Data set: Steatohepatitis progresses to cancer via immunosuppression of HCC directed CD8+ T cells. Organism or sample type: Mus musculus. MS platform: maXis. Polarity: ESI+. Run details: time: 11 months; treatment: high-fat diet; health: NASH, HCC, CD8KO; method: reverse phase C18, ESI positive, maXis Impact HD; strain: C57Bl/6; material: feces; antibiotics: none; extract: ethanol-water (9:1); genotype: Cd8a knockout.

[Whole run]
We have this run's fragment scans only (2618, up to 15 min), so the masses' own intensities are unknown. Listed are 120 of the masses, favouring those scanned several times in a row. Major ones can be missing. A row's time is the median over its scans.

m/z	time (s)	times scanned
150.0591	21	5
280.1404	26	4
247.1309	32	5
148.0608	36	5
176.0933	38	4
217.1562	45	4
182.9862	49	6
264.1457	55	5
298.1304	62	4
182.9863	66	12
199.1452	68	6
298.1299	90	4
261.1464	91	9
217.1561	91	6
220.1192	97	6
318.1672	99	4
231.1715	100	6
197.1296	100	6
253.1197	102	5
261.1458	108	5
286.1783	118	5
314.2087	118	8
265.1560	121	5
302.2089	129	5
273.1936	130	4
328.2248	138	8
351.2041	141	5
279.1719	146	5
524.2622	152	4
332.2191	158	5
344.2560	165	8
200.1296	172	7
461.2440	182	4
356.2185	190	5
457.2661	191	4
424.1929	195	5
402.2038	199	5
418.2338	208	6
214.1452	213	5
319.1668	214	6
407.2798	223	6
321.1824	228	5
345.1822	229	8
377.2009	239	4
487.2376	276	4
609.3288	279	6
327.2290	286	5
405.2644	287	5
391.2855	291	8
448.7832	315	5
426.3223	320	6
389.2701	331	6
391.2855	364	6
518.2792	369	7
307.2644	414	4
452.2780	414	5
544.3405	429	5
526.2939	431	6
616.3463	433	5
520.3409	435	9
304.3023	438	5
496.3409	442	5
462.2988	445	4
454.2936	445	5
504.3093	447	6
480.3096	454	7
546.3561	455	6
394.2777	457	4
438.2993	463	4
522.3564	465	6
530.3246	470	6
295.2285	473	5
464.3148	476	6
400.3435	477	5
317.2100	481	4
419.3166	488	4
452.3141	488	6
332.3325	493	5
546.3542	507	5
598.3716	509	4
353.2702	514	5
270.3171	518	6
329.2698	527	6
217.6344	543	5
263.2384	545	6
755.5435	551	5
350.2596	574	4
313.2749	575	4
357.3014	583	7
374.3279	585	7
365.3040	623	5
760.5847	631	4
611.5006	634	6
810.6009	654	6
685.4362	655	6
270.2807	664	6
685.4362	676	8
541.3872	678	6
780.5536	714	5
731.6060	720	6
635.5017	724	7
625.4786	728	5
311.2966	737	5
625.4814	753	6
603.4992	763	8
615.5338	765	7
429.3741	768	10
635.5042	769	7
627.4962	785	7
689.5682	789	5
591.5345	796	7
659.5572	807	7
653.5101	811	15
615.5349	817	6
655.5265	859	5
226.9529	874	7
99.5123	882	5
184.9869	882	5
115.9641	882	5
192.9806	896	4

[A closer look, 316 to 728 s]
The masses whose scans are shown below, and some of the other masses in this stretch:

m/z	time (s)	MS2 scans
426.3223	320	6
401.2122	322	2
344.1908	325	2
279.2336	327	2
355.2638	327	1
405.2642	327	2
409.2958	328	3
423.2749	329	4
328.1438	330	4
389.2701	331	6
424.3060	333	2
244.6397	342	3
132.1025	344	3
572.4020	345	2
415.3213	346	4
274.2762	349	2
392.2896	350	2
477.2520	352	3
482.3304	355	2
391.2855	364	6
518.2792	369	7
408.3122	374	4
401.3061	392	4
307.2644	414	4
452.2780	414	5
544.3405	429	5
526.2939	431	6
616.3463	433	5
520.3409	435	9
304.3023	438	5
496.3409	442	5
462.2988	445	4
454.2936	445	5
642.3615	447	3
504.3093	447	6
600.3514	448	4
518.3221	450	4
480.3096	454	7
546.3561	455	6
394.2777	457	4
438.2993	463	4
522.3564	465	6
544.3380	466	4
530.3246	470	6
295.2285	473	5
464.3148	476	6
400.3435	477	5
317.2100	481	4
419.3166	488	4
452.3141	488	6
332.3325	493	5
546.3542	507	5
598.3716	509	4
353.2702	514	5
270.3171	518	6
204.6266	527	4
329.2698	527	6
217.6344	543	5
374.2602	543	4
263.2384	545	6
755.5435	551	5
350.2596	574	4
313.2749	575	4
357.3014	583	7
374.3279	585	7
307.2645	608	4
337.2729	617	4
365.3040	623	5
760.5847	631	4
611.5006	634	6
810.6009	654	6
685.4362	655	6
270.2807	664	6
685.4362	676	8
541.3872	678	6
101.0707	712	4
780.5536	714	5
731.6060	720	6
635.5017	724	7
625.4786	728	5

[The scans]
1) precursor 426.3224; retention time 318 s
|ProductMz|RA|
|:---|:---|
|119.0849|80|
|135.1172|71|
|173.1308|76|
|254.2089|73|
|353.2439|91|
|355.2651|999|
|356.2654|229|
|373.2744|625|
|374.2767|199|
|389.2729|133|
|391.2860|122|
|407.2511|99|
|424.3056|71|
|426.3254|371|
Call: Tentatively cholic acid, CC(CCC(=O)O)C1CCC2C3C(O)CC4CC(O)CCC4(C)C3CC(O)C12C or a related isomer (C24H40O5, [M+NH4]+). A better scan would help confirm this. Confidence 0.52.
Possible structures for C24H40O5 [M+NH4]+ (probability):
  0.32 cholic acid, CC(CCC(=O)O)C1CCC2C3C(O)CC4CC(O)CCC4(C)C3CC(O)C12C
  0.07 1,3,12-Trihydroxycholan-24-oic acid, CC(CCC(=O)O)C1CCC2C3CCC4CC(O)CC(O)C4(C)C3CC(O)C12C
  0.04 1beta,3alpha,7alpha-Trihydroxy-5beta-cholan-24-oic Acid, CC(CCC(=O)O)C1CCC2C3C(O)CC4CC(O)CC(O)C4(C)C3CCC12C
  0.57 other
Peak formulas, by exact mass:
  m/z 426.3254 precursor
  m/z 391.2860 C24H39O4+
  m/z 373.2744 C24H37O3+
  m/z 355.2651 C24H35O2+
  m/z 135.1172 C10H15+
  m/z 119.0849 C9H11+

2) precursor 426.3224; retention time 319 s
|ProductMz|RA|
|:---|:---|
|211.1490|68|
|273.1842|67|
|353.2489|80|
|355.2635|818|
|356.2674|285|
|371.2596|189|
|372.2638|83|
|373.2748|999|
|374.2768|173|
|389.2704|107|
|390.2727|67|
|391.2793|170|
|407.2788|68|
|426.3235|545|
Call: Tentatively cholic acid, CC(CCC(=O)O)C1CCC2C3C(O)CC4CC(O)CCC4(C)C3CC(O)C12C or a related isomer (C24H40O5, [M+NH4]+). Confidence 0.52. Class: Steroids and steroid derivatives. A better scan would help confirm this.
Possible structures for C24H40O5 [M+NH4]+ (probability):
  0.18 cholic acid, CC(CCC(=O)O)C1CCC2C3C(O)CC4CC(O)CCC4(C)C3CC(O)C12C
  0.07 1,3,12-Trihydroxycholan-24-oic acid, CC(CCC(=O)O)C1CCC2C3CCC4CC(O)CC(O)C4(C)C3CC(O)C12C
  0.07 1beta,3alpha,7alpha-Trihydroxy-5beta-cholan-24-oic Acid, CC(CCC(=O)O)C1CCC2C3C(O)CC4CC(O)CC(O)C4(C)C3CCC12C
  0.03 avicholic acid, CC(CCC(=O)O)C1C(O)CC2C3C(O)CC4CC(O)CCC4(C)C3CCC21C
  0.65 other
Peak formulas, by exact mass:
  m/z 426.3235 precursor
  m/z 373.2748 C24H37O3+
  m/z 355.2635 C24H35O2+
  m/z 211.1490 C16H19+

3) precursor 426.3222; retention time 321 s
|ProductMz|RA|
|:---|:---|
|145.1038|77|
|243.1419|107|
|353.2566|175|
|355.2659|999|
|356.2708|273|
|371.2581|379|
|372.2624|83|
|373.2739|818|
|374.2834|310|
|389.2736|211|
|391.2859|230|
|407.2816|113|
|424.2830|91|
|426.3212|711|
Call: Likely cholic acid, CC(CCC(=O)O)C1CCC2C3C(O)CC4CC(O)CCC4(C)C3CC(O)C12C or a close isomer (C24H40O5, [M+NH4]+). Confidence 0.76.
Possible structures for C24H40O5 [M+NH4]+ (probability):
  0.14 cholic acid, CC(CCC(=O)O)C1CCC2C3C(O)CC4CC(O)CCC4(C)C3CC(O)C12C
  0.06 Muricholic acid, CC(CCC(=O)O)C1CCC2C3C(O)C(O)C4CC(O)CCC4(C)C3CCC12C
  0.04 1,3,12-Trihydroxycholan-24-oic acid, CC(CCC(=O)O)C1CCC2C3CCC4CC(O)CC(O)C4(C)C3CC(O)C12C
  0.76 other
Peak formulas, by exact mass:
  m/z 426.3212 precursor
  m/z 391.2859 C24H39O4+
  m/z 373.2739 C24H37O3+
  m/z 355.2659 C24H35O2+

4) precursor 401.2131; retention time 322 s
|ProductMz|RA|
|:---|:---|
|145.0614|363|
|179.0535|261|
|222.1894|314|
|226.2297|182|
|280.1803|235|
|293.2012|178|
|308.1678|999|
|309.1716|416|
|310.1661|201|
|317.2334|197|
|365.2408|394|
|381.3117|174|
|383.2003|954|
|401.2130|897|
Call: Best ion formula, uncertain: C19H33N2O5S+. A better scan would help confirm this. Confidence 0.72.
Peak formulas, by exact mass:
  m/z 401.2130 precursor
  m/z 383.2003 C19H31N2O4S+
  m/z 310.1661 C16H24NO5+
  m/z 308.1678 C17H26NO2S+
  m/z 179.0535 C10H11OS+
  m/z 145.0614 C5H9N2O3+

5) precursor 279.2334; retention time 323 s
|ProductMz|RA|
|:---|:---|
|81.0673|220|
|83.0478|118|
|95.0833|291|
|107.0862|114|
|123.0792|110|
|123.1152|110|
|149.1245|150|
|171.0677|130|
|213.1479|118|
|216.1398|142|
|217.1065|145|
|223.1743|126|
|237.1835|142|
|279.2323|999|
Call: Composition C18H31O2+; not identified further. A better scan would help confirm this.

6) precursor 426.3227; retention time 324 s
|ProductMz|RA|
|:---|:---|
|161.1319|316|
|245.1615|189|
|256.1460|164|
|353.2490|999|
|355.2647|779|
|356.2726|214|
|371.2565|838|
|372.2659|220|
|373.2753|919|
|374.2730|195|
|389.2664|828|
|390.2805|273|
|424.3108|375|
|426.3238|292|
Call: Best ion formula, uncertain: C24H44NO5+. Some main peaks are unassigned, so the spectrum may be mixed.

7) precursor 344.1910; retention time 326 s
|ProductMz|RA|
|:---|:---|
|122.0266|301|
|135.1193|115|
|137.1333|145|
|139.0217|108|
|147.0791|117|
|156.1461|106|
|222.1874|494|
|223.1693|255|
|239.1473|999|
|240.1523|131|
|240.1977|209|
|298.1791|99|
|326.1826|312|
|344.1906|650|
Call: C17H30NO4S+; most likely C17H29NO4S as [M+H]+. No structure assigned. A better scan would help confirm this. Confidence 0.72.
Peak formulas, by exact mass:
  m/z 344.1906 precursor
  m/z 240.1977 C14H26NO2+
  m/z 239.1473 C14H23OS+
  m/z 223.1693 C14H23O2+
  m/z 222.1874 C14H24NO+
  m/z 139.0217 C7H7OS+
  m/z 137.1333 C10H17+
  m/z 122.0266 C3H8NO2S+

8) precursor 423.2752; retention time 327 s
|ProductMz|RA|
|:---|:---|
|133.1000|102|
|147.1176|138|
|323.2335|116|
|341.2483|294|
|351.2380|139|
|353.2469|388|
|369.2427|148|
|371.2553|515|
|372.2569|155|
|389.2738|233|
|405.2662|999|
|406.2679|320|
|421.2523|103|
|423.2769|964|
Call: Composition C24H39O6+; not identified further. A better scan would help confirm this.

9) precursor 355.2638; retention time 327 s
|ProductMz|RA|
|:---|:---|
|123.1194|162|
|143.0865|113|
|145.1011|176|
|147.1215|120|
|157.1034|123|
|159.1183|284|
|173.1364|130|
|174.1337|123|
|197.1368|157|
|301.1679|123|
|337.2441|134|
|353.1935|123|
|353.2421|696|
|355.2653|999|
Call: Best ion formula, uncertain: C24H35O2+.

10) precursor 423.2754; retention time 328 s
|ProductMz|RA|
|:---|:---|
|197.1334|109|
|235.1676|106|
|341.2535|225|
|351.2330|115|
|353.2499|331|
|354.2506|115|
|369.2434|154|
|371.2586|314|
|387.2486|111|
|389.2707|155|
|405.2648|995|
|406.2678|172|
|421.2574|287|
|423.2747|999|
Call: Best ion formula, uncertain: C24H39O6+.

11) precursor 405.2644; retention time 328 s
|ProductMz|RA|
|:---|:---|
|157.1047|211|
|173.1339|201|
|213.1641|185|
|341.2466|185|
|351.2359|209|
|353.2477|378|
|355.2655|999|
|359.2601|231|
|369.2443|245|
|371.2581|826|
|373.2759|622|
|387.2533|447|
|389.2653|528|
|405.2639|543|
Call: Composition C24H37O5+; not identified further.

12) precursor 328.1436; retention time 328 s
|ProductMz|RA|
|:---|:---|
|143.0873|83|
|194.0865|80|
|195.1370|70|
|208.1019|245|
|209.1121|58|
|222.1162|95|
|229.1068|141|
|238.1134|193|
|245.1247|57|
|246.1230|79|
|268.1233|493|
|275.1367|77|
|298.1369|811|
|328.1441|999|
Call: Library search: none. No confident formula. Neutral losses: C2H4O2 to 268.1233. Low-mass fragments fit 143.0873 C11H11+.

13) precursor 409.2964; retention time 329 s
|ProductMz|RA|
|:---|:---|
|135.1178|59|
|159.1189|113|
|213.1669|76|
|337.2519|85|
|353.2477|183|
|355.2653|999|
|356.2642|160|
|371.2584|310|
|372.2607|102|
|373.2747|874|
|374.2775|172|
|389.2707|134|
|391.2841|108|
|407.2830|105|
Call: Likely Muricholic acid, CC(CCC(=O)O)C1CCC2C3C(O)C(O)C4CC(O)CCC4(C)C3CCC12C or a close isomer (C24H40O5, [M+H]+). Confidence 0.80.
Possible structures for C24H40O5 [M+H]+ (probability):
  0.18 Muricholic acid, CC(CCC(=O)O)C1CCC2C3C(O)C(O)C4CC(O)CCC4(C)C3CCC12C
  0.04 3alpha,11beta,12beta-Trihydroxy-5beta-cholan-24-oic Acid, CC(CCC(=O)O)C1CCC2C3CCC4CC(O)CCC4(C)C3C(O)C(O)C12C
  0.03 3beta,5alpha,6beta-Trihydroxycholan-24-oic Acid, CC(CCC(=O)O)C1CCC2C3CC(O)C4(O)CC(O)CCC4(C)C3CCC12C
  0.75 other
Peak formulas, by exact mass:
  m/z 391.2841 C24H39O4+
  m/z 373.2747 C24H37O3+
  m/z 355.2653 C24H35O2+
  m/z 337.2519 C24H33O+
  m/z 135.1178 C10H15+

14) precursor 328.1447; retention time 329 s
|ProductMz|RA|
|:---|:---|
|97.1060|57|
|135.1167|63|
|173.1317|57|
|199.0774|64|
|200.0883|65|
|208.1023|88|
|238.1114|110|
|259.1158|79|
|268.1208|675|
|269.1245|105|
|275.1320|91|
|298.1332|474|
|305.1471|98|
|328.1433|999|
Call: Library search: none. No confident formula. Neutral losses: CH2O to 298.1332.

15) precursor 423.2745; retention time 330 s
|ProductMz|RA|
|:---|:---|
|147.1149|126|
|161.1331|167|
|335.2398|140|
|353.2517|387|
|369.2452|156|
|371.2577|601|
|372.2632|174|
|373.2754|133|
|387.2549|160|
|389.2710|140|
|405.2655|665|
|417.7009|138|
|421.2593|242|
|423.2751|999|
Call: Best ion formula, uncertain: C24H39O6+. A better scan would help confirm this.

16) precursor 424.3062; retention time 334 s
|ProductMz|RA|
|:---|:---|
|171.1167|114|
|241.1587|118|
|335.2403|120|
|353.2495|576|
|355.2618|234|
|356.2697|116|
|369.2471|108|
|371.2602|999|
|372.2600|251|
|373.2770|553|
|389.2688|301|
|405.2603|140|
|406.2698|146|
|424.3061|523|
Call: Tentatively 3-alpha-7-beta-12-keto, CC(CCC(=O)O)C1CCC2C3C(O)CC4CC(O)CCC4(C)C3CC(=O)C12C (C24H38O5, [M+NH4]+). Confidence 0.52.
Possible structures for C24H38O5 [M+NH4]+ (probability):
  0.52 3-alpha-7-beta-12-keto, CC(CCC(=O)O)C1CCC2C3C(O)CC4CC(O)CCC4(C)C3CC(=O)C12C
  0.05 CC(CCC(=O)O)C1CCC2C3CCC4CC(O)CC(=O)C4(C)C3CC(O)C12C
  0.43 other
Peak formulas, by exact mass:
  m/z 424.3061 precursor
  m/z 389.2688 C24H37O4+
  m/z 371.2602 C24H35O3+
  m/z 353.2495 C24H33O2+
  m/z 335.2403 C24H31O+
  m/z 171.1167 C13H15+

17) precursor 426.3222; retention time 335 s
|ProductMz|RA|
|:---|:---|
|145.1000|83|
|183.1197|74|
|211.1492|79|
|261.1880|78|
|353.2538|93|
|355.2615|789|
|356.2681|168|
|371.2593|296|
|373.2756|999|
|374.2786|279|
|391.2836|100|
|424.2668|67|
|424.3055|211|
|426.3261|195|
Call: Likely cholic acid, CC(CCC(=O)O)C1CCC2C3C(O)CC4CC(O)CCC4(C)C3CC(O)C12C or a close isomer (C24H40O5, [M+NH4]+). A better scan would help confirm this. Confidence 0.74.
Possible structures for C24H40O5 [M+NH4]+ (probability):
  0.13 cholic acid, CC(CCC(=O)O)C1CCC2C3C(O)CC4CC(O)CCC4(C)C3CC(O)C12C
  0.05 Muricholic acid, CC(CCC(=O)O)C1CCC2C3C(O)C(O)C4CC(O)CCC4(C)C3CCC12C
  0.04 1,3,12-Trihydroxycholan-24-oic acid, CC(CCC(=O)O)C1CCC2C3CCC4CC(O)CC(O)C4(C)C3CC(O)C12C
  0.78 other
Peak formulas, by exact mass:
  m/z 426.3261 precursor
  m/z 391.2836 C24H39O4+
  m/z 373.2756 C24H37O3+
  m/z 355.2615 C24H35O2+
  m/z 211.1492 C16H19+

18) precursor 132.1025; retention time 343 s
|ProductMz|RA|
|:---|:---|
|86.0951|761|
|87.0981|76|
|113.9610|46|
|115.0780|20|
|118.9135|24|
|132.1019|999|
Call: Composition C6H14NO2+; not identified further. A better scan would help confirm this.

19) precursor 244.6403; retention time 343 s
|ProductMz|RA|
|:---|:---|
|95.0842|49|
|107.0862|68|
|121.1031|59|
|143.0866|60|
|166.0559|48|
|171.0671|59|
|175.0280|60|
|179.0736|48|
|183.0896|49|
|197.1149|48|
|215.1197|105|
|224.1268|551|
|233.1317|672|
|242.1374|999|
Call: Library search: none. No confident formula.

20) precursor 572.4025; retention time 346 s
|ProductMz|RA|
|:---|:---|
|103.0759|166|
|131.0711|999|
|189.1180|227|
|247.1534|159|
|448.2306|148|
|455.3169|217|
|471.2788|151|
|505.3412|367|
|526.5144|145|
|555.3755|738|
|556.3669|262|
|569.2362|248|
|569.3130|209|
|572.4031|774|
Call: Composition C27H58NO11+; not identified further. A better scan would help confirm this. Confidence 0.97.
Peak formulas, by exact mass:
  m/z 572.4031 precursor
  m/z 556.3669 C26H54NO11+
  m/z 555.3755 C27H55O11+
  m/z 505.3412 C26H49O9+
  m/z 471.2788 C21H43O11+
  m/z 247.1534 C12H23O5+
  m/z 131.0711 C6H11O3+
  m/z 103.0759 C5H11O2+

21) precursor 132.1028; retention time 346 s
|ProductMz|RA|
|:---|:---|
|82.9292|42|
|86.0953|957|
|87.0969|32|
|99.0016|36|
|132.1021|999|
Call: Composition C6H14NO2+; not identified further. A better scan would help confirm this.

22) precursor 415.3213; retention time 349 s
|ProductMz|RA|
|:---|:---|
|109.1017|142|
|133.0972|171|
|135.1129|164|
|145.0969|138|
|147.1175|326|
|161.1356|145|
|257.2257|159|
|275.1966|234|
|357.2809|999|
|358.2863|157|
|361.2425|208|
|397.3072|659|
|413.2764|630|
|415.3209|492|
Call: Composition C27H43O3+; not identified further.

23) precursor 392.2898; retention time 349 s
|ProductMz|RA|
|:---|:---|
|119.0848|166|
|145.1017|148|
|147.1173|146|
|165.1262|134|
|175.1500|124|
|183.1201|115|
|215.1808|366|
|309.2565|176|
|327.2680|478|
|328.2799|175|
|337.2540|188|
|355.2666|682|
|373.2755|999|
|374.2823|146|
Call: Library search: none. No confident formula. Neutral losses: H2O to 374.2823. Low-mass fragments fit 147.1173 C11H15+, 145.1017 C11H13+.

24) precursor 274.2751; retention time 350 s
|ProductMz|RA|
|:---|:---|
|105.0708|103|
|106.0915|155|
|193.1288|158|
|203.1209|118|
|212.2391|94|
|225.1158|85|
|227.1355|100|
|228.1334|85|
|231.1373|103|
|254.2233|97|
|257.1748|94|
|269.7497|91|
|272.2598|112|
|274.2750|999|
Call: Best ion formula, uncertain: C16H36NO2+.

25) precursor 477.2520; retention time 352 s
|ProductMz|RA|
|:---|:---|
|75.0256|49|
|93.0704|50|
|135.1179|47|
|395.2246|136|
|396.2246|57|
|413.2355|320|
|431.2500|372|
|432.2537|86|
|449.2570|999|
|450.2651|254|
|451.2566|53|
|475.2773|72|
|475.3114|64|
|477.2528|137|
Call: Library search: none. No confident formula. Neutral losses: CO to 449.2570, CH2O2 to 431.2500, CH2O2 + H2O to 413.2355. Low-mass fragments fit 93.0704 C7H9+.

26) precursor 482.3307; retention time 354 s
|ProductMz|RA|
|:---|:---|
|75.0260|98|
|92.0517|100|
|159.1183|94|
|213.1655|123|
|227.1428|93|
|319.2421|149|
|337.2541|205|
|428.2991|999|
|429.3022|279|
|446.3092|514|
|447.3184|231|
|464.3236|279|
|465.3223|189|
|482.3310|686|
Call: Tentatively CSCCNC(=O)CCC(C)C1CCC2C3C(O)CC4CC(O)CCC4(C)C3CC(O)C12C or a related isomer (C27H47NO4S, [M+H]+). Confidence 0.52.
Possible structures for C27H47NO4S [M+H]+ (probability):
  0.41 CSCCNC(=O)CCC(C)C1CCC2C3C(O)CC4CC(O)CCC4(C)C3CC(O)C12C
  0.12 CSCCNC(=O)CCC(C)C1CCC2C3C(O)C(O)C4CC(O)CCC4(C)C3CCC12C
  0.47 other
Peak formulas, by exact mass:
  m/z 482.3310 precursor
  m/z 464.3236 C27H46NO3S+
  m/z 446.3092 C27H44NO2S+
  m/z 428.2991 C27H42NOS+
  m/z 337.2541 C24H33O+
  m/z 319.2421 C24H31+
  m/z 227.1428 C16H19O+
  m/z 213.1655 C16H21+
  m/z 159.1183 C12H15+
  m/z 75.0260 C3H7S+

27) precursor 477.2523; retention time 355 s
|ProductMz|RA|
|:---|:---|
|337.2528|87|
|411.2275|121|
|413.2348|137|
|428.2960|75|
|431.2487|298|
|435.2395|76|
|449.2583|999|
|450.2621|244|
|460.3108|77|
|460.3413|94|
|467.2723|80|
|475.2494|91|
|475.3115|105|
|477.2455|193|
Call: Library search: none. No confident formula. Neutral losses: CO to 449.2583, CH2O2 to 431.2487, CH2O2 + H2O to 413.2348.

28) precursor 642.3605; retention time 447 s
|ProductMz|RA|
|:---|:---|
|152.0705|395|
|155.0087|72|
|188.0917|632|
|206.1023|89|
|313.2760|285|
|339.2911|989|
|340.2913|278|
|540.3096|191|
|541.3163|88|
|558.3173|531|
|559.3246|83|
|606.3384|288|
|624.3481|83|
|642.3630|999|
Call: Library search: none. Candidate ion formulas, none certain: C31H52N3O11+ 0.12. Neutral losses: 2 H2O to 606.3384.

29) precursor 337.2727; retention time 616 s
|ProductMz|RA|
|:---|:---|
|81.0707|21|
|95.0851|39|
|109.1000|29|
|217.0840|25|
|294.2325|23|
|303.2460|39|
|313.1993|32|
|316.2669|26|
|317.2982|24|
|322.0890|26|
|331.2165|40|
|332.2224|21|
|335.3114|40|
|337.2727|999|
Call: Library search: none. No confident formula. Low-mass fragments fit 81.0707 C6H9+.

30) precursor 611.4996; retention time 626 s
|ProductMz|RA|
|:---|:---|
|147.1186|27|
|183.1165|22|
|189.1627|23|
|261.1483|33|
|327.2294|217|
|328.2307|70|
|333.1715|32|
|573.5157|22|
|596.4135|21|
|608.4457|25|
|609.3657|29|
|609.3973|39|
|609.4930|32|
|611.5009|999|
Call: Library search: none. No confident formula. Low-mass fragments fit 147.1186 C11H15+.

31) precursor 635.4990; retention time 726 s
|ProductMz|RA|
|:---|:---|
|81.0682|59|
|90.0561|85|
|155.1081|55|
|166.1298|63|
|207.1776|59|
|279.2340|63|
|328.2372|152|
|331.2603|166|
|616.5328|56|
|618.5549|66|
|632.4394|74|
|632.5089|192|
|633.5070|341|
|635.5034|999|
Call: Best ion formula, uncertain: C40H68NaO4+. A better scan would help confirm this.

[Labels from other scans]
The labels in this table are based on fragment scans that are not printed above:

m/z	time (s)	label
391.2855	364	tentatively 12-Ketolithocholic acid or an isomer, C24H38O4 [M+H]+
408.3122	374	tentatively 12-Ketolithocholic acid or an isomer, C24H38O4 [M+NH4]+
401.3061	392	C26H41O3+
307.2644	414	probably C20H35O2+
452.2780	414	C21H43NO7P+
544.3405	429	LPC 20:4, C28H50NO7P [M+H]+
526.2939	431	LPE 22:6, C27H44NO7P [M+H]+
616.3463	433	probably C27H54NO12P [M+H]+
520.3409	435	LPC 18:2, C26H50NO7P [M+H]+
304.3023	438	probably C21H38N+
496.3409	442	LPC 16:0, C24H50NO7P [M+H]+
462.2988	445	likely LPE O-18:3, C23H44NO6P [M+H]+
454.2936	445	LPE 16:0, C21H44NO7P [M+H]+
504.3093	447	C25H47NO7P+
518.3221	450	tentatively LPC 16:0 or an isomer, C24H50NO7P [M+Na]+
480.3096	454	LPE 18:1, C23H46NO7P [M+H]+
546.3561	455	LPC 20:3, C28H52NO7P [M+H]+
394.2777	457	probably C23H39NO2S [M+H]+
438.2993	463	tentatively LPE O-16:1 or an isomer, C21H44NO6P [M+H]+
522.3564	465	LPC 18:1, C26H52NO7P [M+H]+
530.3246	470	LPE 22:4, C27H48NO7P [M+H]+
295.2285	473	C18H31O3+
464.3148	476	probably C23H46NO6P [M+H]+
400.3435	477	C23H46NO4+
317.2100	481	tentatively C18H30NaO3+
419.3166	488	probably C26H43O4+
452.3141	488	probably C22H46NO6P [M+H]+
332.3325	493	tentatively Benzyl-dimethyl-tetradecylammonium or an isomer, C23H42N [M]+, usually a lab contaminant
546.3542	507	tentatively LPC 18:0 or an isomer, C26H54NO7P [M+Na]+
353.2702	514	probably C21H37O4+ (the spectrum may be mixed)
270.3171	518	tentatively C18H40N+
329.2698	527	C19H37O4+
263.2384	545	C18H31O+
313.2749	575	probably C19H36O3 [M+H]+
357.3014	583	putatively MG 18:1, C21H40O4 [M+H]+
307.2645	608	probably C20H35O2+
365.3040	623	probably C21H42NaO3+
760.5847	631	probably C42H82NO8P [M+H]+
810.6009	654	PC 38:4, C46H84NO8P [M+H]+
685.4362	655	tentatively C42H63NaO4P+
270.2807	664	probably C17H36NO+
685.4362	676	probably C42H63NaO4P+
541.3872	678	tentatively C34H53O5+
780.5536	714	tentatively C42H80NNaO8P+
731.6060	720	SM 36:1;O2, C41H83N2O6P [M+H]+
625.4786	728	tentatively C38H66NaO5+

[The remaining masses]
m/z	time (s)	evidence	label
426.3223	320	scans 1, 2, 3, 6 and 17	likely cholic acid or an isomer, C24H40O5 [M+NH4]+
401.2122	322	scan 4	tentatively C19H33N2O5S+
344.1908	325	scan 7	probably C17H29NO4S [M+H]+
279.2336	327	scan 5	probably C18H31O2+
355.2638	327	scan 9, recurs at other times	tentatively C24H35O2+ (perhaps background, or a peak's tail)
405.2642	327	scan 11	probably C24H37O5+
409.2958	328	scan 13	likely Muricholic acid or an isomer, C24H40O5 [M+H]+
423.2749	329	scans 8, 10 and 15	probably C24H39O6+
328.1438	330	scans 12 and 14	not assigned
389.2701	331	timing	probably [M+H-H2O]+ of the molecule that gives 424.3060 (tentatively 3-alpha-7-beta-12-keto)
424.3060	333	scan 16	tentatively 3-alpha-7-beta-12-keto, C24H38O5 [M+NH4]+
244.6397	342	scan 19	not assigned
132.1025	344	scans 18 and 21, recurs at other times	probably C6H14NO2+ (perhaps background, or a peak's tail)
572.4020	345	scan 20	probably C27H58NO11+
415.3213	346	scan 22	probably C27H43O3+
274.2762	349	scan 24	tentatively C16H36NO2+
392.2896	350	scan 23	not assigned
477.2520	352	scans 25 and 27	not assigned
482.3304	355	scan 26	tentatively CSCCNC(=O)CCC(C)C1CCC2C3C(O)CC4CC(O)CCC4(C)C3CC(O)C12C or an isomer, C27H47NO4S [M+H]+
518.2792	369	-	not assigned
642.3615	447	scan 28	not assigned
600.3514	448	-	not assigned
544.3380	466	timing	probably [M+Na]+ of the molecule that gives 522.3564 (LPC 18:1)
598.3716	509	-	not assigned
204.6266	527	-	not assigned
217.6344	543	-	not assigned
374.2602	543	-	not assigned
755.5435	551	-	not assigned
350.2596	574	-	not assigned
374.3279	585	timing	probably [M+NH4]+ of the molecule that gives 357.3014 (putatively MG 18:1)
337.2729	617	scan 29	not assigned
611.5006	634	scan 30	not assigned
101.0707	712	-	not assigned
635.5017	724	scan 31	tentatively C40H68NaO4+

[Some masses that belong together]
- At 333 s, 2 masses probably come from one molecule, tentatively 3-alpha-7-beta-12-keto (C24H38O5): 424.3060 [M+NH4]+ and 389.2701 [M+H-H2O]+.
- At 465 s, 2 masses probably come from one molecule, LPC 18:1 (C26H52NO7P): 522.3564 [M+H]+ and 544.3380 [M+Na]+.
- At 583 s, 2 masses probably come from one molecule, putatively MG 18:1 (C21H40O4): 357.3014 [M+H]+ and 374.3279 [M+NH4]+.